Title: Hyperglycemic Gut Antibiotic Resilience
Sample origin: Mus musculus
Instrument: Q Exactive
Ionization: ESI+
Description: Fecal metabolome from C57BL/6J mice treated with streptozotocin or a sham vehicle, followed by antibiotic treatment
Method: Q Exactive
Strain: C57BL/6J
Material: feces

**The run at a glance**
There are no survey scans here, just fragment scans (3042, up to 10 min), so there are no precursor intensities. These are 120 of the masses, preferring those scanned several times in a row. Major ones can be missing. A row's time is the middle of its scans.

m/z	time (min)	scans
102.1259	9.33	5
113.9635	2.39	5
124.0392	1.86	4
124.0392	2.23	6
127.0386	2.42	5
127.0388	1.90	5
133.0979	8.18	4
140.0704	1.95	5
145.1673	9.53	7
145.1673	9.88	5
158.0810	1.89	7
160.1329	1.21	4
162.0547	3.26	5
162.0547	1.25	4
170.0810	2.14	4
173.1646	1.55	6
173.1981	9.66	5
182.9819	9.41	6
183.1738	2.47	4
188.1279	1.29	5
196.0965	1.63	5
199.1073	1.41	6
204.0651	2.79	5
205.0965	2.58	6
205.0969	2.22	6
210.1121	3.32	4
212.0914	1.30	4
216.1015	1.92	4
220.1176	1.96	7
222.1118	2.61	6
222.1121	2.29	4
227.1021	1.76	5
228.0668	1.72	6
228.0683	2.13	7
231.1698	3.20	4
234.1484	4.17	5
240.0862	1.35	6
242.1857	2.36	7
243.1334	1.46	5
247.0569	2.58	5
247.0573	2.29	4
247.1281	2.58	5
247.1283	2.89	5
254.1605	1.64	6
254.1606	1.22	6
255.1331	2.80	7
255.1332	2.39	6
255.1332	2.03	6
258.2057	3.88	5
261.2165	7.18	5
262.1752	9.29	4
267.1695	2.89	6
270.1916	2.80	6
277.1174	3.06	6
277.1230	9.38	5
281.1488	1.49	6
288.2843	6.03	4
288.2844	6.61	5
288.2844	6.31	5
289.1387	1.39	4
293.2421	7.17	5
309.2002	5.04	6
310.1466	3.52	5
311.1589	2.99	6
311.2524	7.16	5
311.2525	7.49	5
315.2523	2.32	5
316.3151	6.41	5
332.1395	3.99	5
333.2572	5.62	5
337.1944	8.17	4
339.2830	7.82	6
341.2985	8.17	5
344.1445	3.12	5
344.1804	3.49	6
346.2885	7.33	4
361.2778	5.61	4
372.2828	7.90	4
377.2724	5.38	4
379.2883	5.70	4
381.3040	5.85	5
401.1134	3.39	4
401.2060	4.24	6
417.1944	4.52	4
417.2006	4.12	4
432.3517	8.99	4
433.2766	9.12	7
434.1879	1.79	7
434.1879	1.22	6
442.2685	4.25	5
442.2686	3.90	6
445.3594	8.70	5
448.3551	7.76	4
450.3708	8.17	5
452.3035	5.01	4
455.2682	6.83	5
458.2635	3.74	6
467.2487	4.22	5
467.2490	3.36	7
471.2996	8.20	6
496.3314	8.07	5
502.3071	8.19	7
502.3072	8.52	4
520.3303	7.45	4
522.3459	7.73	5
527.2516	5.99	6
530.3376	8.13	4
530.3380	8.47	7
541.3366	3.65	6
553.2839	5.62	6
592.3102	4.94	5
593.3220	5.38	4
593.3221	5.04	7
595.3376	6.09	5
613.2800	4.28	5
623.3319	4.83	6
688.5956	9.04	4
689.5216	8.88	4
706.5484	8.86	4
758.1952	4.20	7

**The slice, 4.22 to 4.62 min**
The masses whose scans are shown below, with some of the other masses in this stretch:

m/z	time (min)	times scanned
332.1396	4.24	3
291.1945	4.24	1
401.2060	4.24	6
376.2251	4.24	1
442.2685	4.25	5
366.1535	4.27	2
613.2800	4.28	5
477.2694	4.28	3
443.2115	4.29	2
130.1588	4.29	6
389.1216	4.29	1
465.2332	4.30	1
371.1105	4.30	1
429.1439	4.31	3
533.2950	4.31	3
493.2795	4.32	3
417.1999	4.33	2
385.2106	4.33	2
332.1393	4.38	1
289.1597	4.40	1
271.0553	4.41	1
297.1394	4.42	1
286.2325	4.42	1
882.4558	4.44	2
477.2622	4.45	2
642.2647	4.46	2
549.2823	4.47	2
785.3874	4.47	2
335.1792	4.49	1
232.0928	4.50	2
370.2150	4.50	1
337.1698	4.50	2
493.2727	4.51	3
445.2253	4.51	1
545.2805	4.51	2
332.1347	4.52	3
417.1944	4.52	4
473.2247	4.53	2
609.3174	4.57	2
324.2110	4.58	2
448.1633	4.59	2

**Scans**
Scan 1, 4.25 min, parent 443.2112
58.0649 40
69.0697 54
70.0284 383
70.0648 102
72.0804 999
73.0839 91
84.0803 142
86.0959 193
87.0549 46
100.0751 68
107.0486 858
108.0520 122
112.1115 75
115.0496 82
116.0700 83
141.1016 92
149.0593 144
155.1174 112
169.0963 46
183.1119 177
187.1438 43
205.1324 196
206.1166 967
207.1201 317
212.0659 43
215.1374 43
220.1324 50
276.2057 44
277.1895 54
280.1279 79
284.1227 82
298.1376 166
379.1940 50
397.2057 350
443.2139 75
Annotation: Ion formula probably C19H31N4O8+.
Peaks:
443.2139 = precursor
397.2057 = C18H29N4O6+ (loss of CH2O2)
298.1376 = C13H20N3O5+
284.1227 = C12H18N3O5+
280.1279 = C13H18N3O4+
277.1895 = C16H25N2O2+
276.2057 = C16H26N3O+
220.1324 = C13H18NO2+
215.1374 = C10H19N2O3+
212.0659 = C8H10N3O4+
206.1166 = C12H16NO2+
205.1324 = C12H17N2O+
187.1438 = C9H19N2O2+
183.1119 = C9H15N2O2+
169.0963 = C8H13N2O2+
155.1174 = C8H15N2O+
149.0593 = C9H9O2+
141.1016 = C7H13N2O+
116.0700 = C5H10NO2+
115.0496 = C4H7N2O2+
112.1115 = C7H14N+
107.0486 = C7H7O+
100.0751 = C5H10NO+
87.0549 = C3H7N2O+
86.0959 = C5H12N+
84.0803 = C5H10N+
72.0804 = C4H10N+
70.0648 = C4H8N+
70.0284 = C3H4NO+
69.0697 = C5H9+
58.0649 = C3H8N+

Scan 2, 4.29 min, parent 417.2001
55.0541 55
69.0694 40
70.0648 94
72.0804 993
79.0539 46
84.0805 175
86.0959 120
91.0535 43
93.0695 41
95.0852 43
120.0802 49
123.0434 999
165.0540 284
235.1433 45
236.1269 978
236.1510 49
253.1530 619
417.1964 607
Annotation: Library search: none. Ranked ion formulas (unconfirmed): C22H29N2O6+ 0.10. Fragments with one fitting formula: 123.0434 C7H7O2+, 86.0959 C5H12N+, 84.0805 C5H10N+, 72.0804 C4H10N+, 70.0648 C4H8N+, 55.0541 C4H7+.

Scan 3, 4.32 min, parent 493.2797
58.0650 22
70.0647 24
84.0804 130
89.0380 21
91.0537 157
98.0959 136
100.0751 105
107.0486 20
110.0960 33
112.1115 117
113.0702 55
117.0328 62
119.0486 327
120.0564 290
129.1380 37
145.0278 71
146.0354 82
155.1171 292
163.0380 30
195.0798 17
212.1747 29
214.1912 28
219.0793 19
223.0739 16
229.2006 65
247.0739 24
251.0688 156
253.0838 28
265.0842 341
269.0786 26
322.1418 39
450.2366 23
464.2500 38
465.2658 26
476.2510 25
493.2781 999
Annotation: Ion C28H37N4O4+, likely [M+H]+ of C28H36N4O4; structure open.
Ranked candidates for C28H36N4O4 [M+H]+:
O=C1C2c3cc(ccc3OC2c2ccc(O)cc2)C2CC(O)=NCCCN1CCCCNCCCN2: 0.24
O=C1CC2NCCCNCCCCN(CCCN1)C(=O)C=Cc1ccc(O)c(c1)Oc1ccc2cc1: 0.20
O=C1CC2NCCCNCCCCN(CCCN1)C(=O)C1c3c(cccc32)OC1c1ccc(O)cc1: 0.06
O=C1CC2NCCCCNCCCN(CCCN1)C(=O)C1c3cc2ccc3OC1c1ccc(O)cc1: 0.03
something else: 0.47
Peaks:
493.2781 = precursor
476.2510 = C28H34N3O4+ (loss of NH3)
450.2366 = C26H32N3O4+ (loss of C2H5N)
322.1418 = C20H20NO3+
265.0842 = C17H13O3+
251.0688 = C16H11O3+
247.0739 = C17H11O2+
229.2006 = C11H25N4O+
223.0739 = C15H11O2+
219.0793 = C16H11O+
214.1912 = C11H24N3O+
212.1747 = C11H22N3O+
195.0798 = C14H11O+
163.0380 = C9H7O3+
155.1171 = C8H15N2O+
146.0354 = C9H6O2+•
145.0278 = C9H5O2+
129.1380 = C7H17N2+
120.0564 = C8H8O+•
119.0486 = C8H7O+
117.0328 = C8H5O+
113.0702 = C5H9N2O+
112.1115 = C7H14N+
110.0960 = C7H12N+
107.0486 = C7H7O+
100.0751 = C5H10NO+
98.0959 = C6H12N+
91.0537 = C7H7+
89.0380 = C7H5+
84.0804 = C5H10N+
70.0647 = C4H8N+
58.0650 = C3H8N+

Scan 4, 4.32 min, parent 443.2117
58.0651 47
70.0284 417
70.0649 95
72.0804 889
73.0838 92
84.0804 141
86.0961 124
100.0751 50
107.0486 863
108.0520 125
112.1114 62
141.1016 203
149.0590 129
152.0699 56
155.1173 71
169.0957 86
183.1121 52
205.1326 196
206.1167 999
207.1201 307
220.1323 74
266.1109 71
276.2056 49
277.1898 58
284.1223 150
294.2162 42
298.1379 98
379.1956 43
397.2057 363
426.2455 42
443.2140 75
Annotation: Ion formula probably C19H31N4O8+.
Peaks:
443.2140 = precursor
397.2057 = C18H29N4O6+ (loss of CH2O2)
379.1956 = C18H27N4O5+ (loss of CH2O2 + H2O)
298.1379 = C13H20N3O5+
294.2162 = C16H28N3O2+
284.1223 = C12H18N3O5+
277.1898 = C16H25N2O2+
276.2056 = C16H26N3O+
220.1323 = C13H18NO2+
206.1167 = C12H16NO2+
205.1326 = C12H17N2O+
183.1121 = C9H15N2O2+
169.0957 = C8H13N2O2+
155.1173 = C8H15N2O+
152.0699 = C8H10NO2+
149.0590 = C9H9O2+
141.1016 = C7H13N2O+
112.1114 = C7H14N+
107.0486 = C7H7O+
100.0751 = C5H10NO+
86.0961 = C5H12N+
84.0804 = C5H10N+
72.0804 = C4H10N+
70.0649 = C4H8N+
70.0284 = C3H4NO+
58.0651 = C3H8N+

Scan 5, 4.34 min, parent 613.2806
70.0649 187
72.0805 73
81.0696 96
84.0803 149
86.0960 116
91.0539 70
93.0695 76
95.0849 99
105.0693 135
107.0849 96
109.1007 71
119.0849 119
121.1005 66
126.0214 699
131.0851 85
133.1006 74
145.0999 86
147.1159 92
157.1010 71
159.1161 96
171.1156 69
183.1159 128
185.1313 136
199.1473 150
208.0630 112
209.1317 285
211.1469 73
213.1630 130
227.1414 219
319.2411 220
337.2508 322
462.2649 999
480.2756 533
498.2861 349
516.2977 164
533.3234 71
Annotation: Composition C26H49N2O10S2+; not identified further. Class: Steroids and steroid derivatives.
Peaks:
533.3234 = C26H49N2O7S+ (loss of SO3)
516.2977 = C26H46NO7S+ (loss of H3NO3S)
227.1414 = C16H19O+
213.1630 = C16H21+
211.1469 = C16H19+
208.0630 = C7H14NO4S+
199.1473 = C15H19+
185.1313 = C14H17+
183.1159 = C14H15+
171.1156 = C13H15+
159.1161 = C12H15+
157.1010 = C12H13+
147.1159 = C11H15+
145.0999 = C11H13+
133.1006 = C10H13+
131.0851 = C10H11+
126.0214 = C2H8NO3S+
121.1005 = C9H13+
119.0849 = C9H11+
109.1007 = C8H13+
107.0849 = C8H11+
105.0693 = C8H9+
95.0849 = C7H11+
93.0695 = C7H9+
91.0539 = C7H7+
86.0960 = C5H12N+
84.0803 = C5H10N+
81.0696 = C6H9+
72.0805 = C4H10N+
70.0649 = C4H8N+

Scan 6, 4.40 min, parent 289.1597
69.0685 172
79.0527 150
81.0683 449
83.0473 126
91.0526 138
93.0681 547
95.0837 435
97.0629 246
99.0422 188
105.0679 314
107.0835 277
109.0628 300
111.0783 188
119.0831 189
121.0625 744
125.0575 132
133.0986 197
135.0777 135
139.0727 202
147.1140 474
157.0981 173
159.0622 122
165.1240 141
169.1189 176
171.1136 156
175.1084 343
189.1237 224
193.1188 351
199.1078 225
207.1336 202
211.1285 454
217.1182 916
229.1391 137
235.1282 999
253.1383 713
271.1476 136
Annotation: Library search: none. Formula: undetermined. Mass differences fit H2O to 271.1476, 2 H2O to 253.1383, 3 H2O to 235.1282, C2H4O2 to 229.1391.

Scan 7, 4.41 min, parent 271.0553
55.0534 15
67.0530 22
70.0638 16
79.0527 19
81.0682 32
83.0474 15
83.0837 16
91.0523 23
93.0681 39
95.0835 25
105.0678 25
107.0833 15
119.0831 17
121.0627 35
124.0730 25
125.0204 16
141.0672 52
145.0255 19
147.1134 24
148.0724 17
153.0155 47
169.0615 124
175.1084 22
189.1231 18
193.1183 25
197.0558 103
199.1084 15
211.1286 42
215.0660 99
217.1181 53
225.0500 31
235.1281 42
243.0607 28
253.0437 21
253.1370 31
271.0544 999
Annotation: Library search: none. Formula: undetermined. Mass differences fit H2O to 253.0437, CO to 243.0607, CH2O2 to 225.0500, C2H2O3 to 197.0558.

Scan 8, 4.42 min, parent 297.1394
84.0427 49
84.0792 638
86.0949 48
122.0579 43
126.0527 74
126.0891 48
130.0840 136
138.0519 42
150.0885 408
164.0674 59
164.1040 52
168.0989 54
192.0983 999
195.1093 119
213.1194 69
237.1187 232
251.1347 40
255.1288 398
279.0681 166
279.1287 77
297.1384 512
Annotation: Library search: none. Formula: undetermined. Mass differences fit C2H2O to 255.1288, C2H4O2 to 237.1187.

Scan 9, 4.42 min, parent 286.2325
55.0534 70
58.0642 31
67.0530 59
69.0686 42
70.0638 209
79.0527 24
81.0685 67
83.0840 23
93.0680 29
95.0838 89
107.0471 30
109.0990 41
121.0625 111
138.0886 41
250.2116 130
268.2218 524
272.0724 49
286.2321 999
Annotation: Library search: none. Formula: undetermined. Mass differences fit H2O to 268.2218, 2 H2O to 250.2116. Fragments with one fitting formula: 55.0534 C4H7+.

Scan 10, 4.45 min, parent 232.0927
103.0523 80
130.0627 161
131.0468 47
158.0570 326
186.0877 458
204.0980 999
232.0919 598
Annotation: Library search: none. Formula: undetermined. Mass differences fit CO to 204.0980, CH2O2 to 186.0877.

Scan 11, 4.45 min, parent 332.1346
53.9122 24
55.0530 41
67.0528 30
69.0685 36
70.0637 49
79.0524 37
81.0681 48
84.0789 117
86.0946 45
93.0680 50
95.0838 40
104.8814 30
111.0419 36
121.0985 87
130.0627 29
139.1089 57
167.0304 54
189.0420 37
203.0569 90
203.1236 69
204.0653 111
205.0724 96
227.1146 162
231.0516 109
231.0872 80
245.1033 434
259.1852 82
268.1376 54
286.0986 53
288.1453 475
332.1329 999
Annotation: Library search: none. Formula: undetermined. Mass differences fit CO2 to 288.1453.

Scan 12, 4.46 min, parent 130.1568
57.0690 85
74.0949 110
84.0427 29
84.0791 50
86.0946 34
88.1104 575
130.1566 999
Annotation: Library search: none. Formula: undetermined. Mass differences fit C3H6 to 88.1104, C4H8 to 74.0949.

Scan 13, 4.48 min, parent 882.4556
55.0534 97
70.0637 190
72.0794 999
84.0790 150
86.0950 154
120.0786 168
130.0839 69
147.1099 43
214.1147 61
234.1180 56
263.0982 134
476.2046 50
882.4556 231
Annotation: Ion formula probably C42H65N7NaO12+.

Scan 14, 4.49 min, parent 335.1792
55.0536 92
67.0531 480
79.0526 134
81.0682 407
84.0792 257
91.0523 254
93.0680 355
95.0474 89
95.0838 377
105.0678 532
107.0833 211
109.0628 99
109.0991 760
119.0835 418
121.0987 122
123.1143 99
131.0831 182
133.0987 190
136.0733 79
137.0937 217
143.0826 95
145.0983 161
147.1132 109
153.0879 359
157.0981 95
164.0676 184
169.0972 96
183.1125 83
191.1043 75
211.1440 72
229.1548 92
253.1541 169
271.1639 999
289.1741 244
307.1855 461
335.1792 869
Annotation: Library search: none. Formula: undetermined. Mass differences fit CH2O2 to 289.1741, CH2O2 + H2O to 271.1639. Fragments with one fitting formula: 55.0536 C4H7+.

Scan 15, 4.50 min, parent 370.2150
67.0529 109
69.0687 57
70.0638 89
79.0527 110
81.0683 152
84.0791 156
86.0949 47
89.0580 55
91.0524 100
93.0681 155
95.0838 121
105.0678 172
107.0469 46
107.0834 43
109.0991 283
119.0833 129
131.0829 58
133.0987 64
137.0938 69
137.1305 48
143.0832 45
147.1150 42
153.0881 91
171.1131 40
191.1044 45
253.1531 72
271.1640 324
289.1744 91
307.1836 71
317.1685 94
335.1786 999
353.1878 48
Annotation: Ion formula probably C18H32N3O3S+. Much of the strong signal is not assigned to this ion.

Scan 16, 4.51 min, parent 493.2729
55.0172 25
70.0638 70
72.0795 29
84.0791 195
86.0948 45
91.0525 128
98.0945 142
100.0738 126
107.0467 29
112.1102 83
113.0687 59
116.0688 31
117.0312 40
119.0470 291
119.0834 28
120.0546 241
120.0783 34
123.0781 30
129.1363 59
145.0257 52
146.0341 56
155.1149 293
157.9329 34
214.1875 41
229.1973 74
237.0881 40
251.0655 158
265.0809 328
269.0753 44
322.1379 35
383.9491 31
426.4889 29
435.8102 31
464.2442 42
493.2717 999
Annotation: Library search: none. Formula: undetermined. Fragments with one fitting formula: 120.0546 C6H6N3+, 55.0172 C3H3O+.

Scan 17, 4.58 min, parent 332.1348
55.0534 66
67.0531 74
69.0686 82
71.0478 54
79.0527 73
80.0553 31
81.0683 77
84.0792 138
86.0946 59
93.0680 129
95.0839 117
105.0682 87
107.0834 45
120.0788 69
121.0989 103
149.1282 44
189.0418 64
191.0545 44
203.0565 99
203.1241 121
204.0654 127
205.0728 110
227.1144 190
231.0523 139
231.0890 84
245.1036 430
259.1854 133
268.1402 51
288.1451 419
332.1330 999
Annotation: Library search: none. Ranked ion formulas (unconfirmed): C15H18N5O4+ 0.14. Mass differences fit CO2 to 288.1451. Fragments with one fitting formula: 149.1282 C6H17N2O2+.

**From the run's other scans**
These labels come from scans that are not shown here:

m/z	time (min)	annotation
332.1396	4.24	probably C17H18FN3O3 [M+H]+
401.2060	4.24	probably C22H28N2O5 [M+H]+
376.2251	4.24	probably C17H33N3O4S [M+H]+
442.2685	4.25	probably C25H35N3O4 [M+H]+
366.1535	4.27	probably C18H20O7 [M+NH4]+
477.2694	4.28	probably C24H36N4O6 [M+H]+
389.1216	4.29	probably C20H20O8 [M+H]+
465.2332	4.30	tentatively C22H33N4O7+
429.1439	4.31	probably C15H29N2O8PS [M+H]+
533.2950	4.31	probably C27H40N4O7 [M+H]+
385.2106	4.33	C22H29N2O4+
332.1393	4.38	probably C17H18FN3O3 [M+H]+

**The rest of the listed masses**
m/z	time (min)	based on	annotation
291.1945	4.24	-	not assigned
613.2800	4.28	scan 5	C26H49N2O10S2+
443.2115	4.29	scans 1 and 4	tentatively C19H31N4O8+
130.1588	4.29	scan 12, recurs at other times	not assigned (perhaps background, or a peak's tail)
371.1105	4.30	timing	probably [M+H-H2O]+ of the molecule that gives 389.1216 (C20H20O8)
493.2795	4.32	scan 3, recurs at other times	probably C28H36N4O4 [M+H]+ (perhaps background, or a peak's tail)
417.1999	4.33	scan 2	not assigned
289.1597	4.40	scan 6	not assigned
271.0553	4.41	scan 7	not assigned
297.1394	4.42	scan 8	not assigned
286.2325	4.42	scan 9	not assigned
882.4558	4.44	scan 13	tentatively C42H65N7NaO12+
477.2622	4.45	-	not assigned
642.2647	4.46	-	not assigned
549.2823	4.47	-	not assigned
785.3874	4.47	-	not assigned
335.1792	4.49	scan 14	not assigned
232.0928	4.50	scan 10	not assigned
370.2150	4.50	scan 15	tentatively C18H32N3O3S+ (the spectrum may be mixed)
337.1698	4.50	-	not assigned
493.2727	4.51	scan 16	not assigned
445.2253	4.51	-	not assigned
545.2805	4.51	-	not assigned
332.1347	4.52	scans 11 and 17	not assigned
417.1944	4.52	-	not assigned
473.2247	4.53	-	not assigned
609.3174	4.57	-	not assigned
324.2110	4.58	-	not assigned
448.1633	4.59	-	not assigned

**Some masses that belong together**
- At 4.29 min, 2 masses probably come from one molecule, C20H20O8: 389.1216 [M+H]+ and 371.1105 [M+H-H2O]+.